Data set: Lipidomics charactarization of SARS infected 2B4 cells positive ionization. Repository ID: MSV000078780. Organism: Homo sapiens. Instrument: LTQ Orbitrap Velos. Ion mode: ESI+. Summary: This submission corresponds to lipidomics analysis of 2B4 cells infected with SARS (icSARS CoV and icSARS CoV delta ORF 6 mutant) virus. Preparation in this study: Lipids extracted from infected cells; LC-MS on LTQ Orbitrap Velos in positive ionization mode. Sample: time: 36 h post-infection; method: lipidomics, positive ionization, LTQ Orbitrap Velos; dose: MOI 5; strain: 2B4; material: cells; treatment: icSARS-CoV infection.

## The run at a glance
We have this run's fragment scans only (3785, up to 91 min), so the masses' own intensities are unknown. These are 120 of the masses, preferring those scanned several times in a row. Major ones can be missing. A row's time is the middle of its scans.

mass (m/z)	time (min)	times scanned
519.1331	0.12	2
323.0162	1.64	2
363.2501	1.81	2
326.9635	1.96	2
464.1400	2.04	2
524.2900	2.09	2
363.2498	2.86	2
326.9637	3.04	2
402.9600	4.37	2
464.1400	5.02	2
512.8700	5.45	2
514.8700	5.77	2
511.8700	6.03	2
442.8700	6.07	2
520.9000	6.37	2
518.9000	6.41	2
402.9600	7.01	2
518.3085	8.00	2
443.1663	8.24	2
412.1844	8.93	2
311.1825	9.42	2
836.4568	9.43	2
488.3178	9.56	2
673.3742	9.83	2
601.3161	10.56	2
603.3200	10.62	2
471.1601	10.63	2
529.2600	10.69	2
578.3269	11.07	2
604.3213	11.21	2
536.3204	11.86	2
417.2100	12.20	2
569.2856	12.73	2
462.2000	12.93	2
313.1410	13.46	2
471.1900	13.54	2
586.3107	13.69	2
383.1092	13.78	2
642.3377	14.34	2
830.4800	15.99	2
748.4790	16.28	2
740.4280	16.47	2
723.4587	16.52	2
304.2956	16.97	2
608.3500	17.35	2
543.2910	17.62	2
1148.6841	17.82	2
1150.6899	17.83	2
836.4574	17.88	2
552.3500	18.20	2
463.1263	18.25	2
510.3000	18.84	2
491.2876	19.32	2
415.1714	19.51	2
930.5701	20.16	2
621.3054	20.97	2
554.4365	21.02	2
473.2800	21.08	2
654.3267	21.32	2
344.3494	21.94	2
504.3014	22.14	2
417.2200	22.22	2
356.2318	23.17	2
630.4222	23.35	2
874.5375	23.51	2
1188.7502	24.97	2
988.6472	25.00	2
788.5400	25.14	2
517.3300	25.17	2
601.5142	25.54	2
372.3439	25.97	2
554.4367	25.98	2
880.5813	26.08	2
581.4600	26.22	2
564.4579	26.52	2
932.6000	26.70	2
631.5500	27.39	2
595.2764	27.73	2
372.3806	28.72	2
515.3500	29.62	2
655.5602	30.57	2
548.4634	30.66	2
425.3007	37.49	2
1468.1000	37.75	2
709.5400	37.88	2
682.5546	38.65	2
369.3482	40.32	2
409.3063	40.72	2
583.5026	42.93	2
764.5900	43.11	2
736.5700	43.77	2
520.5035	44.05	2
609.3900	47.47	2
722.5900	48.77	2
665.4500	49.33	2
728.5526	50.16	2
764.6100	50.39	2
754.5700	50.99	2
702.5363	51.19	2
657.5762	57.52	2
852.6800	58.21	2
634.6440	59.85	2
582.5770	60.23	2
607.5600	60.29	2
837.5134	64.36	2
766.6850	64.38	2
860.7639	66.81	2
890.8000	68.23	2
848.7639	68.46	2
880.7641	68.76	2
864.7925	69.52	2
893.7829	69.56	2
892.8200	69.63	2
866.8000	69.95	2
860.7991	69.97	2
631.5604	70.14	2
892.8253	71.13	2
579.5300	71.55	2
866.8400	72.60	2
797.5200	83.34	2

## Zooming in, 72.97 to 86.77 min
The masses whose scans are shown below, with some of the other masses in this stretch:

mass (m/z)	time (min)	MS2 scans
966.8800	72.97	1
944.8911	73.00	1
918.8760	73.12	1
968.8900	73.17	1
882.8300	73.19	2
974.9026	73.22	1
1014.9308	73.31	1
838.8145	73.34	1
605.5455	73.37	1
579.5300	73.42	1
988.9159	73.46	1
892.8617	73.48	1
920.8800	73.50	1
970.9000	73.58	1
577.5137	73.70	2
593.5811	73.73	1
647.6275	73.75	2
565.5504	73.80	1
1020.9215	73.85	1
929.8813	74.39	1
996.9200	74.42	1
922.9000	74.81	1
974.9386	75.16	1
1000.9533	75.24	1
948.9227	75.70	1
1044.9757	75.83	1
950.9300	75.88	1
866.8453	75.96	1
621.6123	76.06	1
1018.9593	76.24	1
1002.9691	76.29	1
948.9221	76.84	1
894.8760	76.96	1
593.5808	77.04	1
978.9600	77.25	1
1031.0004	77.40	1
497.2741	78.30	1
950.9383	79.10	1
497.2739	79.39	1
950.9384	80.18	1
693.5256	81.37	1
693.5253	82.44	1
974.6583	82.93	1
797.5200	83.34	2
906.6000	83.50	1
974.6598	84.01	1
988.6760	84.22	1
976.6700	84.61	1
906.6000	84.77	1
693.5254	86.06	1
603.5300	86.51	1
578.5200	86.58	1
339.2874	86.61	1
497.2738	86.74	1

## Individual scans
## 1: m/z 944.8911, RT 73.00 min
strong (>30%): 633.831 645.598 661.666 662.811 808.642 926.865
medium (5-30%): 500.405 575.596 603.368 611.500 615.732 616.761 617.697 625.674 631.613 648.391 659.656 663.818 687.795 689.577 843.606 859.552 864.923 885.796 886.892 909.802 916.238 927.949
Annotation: Tentative composition C61H118NO5+. A better scan would help confirm this.

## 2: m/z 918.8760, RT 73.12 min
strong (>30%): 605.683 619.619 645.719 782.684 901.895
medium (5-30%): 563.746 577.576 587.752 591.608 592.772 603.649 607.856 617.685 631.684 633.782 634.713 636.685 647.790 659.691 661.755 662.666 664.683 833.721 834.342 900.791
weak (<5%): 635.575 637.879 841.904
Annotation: Tentative composition C59H116NO5+. A better scan would help confirm this.

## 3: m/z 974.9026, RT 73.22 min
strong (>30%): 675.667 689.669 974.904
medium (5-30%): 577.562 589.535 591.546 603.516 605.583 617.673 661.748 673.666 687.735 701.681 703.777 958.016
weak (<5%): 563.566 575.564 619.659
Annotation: Tentative composition C62H120NO6+.

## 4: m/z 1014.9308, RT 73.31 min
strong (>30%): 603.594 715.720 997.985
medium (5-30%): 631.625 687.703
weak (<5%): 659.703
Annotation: Tentative composition C65H124NO6+. A better scan would help confirm this.

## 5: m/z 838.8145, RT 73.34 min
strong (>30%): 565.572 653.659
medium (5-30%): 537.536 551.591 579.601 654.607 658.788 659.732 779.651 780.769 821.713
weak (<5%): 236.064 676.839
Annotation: Tentative composition C53H108NO5+. A better scan would help confirm this.

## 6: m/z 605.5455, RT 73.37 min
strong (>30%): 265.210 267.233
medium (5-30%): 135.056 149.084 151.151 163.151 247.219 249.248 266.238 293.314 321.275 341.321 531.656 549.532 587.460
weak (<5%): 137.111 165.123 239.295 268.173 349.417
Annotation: Tentative composition C39H73O4+.

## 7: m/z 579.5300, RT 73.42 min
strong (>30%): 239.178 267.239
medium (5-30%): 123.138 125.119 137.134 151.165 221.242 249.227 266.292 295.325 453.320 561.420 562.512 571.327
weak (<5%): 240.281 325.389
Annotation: Ion formula C37H71O4+; adduct and structure open. A better scan would help confirm this.

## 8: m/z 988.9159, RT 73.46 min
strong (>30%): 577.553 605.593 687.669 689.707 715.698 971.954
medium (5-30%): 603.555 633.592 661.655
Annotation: Tentative composition C63H122NO6+. A better scan would help confirm this.

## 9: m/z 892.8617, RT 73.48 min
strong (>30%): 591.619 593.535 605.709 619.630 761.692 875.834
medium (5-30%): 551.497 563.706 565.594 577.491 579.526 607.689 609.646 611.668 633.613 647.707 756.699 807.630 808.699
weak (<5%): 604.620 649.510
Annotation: Tentative composition C57H114NO5+.

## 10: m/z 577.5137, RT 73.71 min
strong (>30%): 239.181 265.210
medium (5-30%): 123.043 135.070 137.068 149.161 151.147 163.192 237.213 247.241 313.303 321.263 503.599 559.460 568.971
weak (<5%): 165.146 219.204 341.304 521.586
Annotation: Tentative composition C37H69O4+.

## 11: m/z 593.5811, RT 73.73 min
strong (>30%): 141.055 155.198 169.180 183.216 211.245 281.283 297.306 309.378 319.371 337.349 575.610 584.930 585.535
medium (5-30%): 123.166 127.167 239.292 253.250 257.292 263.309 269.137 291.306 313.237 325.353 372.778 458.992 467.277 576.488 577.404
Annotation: Tentative composition C39H77O3+. Some main peaks are unassigned, so the spectrum may be mixed.

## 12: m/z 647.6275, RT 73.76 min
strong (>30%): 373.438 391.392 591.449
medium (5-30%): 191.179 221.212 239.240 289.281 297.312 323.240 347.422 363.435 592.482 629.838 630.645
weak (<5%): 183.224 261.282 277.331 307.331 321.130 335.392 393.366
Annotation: Tentative composition C43H83O3+.

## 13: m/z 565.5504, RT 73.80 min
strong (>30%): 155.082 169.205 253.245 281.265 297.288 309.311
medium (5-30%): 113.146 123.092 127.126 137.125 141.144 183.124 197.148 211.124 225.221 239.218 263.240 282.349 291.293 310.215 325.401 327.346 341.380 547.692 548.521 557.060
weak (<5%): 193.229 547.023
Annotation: Tentative composition C37H73O3+. Some main peaks are unassigned, so the spectrum may be mixed.

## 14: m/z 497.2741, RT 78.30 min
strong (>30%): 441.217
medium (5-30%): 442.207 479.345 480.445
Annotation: Ion formula C28H43NaO4P+; adduct and structure open. This ion alone may not settle the call.

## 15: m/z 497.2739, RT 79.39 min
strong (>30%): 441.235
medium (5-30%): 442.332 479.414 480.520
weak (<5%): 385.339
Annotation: Ion formula C28H43NaO4P+; adduct and structure open. This ion alone may not settle the call.

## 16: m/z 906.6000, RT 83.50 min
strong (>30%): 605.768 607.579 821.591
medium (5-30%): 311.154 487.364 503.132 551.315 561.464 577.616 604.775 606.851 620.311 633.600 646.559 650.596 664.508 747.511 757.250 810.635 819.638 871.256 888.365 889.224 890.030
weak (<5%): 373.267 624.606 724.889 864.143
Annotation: Tentative composition C47H89NO13P+. This ion alone may not settle the call.

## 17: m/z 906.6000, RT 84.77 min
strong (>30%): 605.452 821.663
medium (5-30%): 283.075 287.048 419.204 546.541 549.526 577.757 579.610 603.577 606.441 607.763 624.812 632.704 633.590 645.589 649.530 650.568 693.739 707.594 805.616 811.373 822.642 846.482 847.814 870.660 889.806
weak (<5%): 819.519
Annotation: Tentative composition C47H89NO13P+. This ion alone may not settle the call.

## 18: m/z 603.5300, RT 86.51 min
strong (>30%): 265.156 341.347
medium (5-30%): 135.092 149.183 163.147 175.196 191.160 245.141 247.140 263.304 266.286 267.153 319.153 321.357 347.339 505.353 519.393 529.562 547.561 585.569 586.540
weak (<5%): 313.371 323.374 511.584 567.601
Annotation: Tentative composition C39H71O4+. A better scan would help confirm this. Some main peaks are unassigned, so the spectrum may be mixed.

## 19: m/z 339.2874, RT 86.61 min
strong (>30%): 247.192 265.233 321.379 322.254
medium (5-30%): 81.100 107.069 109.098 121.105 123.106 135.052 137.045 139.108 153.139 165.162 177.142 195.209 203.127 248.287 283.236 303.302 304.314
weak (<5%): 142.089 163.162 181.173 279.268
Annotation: Tentative composition C21H39O3+. A better scan would help confirm this. Some main peaks are unassigned, so the spectrum may be mixed.

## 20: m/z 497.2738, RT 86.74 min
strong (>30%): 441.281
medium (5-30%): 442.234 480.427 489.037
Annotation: Tentative composition C28H43NaO4P+. This ion alone may not settle the call. Some main peaks are unassigned, so the spectrum may be mixed.

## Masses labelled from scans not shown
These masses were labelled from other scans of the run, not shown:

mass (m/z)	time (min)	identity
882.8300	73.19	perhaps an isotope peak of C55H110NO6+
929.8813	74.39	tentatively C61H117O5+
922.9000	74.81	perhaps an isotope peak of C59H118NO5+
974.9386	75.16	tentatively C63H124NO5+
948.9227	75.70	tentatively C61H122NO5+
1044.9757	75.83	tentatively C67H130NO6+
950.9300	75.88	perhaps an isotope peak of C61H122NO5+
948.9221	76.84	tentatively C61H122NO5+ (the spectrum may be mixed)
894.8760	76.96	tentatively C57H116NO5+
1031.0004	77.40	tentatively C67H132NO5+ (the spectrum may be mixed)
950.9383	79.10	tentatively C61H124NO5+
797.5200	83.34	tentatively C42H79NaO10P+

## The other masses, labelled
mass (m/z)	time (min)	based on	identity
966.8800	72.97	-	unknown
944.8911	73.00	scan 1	tentatively C61H118NO5+
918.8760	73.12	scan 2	tentatively C59H116NO5+
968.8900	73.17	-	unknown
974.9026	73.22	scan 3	tentatively C62H120NO6+
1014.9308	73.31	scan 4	tentatively C65H124NO6+
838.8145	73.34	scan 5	tentatively C53H108NO5+
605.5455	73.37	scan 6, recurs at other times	tentatively C39H73O4+ (perhaps background, or a peak's tail)
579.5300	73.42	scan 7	probably C37H71O4+
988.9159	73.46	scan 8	tentatively C63H122NO6+
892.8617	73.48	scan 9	tentatively C57H114NO5+
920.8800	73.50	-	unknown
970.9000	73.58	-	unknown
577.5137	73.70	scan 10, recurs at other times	tentatively C37H69O4+ (perhaps background, or a peak's tail)
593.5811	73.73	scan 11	tentatively C39H77O3+ (the spectrum may be mixed)
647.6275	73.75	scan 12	tentatively C43H83O3+
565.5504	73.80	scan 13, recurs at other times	tentatively C37H73O3+ (the spectrum may be mixed) (perhaps background, or a peak's tail)
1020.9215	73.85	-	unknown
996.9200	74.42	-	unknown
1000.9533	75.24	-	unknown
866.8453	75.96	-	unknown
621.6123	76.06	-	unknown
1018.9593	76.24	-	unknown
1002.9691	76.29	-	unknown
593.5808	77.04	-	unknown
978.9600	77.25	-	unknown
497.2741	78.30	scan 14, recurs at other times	probably C28H43NaO4P+ (perhaps background, or a peak's tail)
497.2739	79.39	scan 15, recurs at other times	probably C28H43NaO4P+ (perhaps background, or a peak's tail)
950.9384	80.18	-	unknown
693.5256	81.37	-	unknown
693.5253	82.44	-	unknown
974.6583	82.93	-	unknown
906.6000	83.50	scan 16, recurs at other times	tentatively C47H89NO13P+ (perhaps background, or a peak's tail)
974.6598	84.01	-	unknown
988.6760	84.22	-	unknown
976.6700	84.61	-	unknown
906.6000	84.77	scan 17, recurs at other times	tentatively C47H89NO13P+ (perhaps background, or a peak's tail)
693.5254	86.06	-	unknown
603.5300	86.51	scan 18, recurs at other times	tentatively C39H71O4+ (the spectrum may be mixed) (perhaps background, or a peak's tail)
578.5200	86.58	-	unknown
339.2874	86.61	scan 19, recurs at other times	tentatively C21H39O3+ (the spectrum may be mixed) (perhaps background, or a peak's tail)
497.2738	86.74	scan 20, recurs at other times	tentatively C28H43NaO4P+ (the spectrum may be mixed) (perhaps background, or a peak's tail)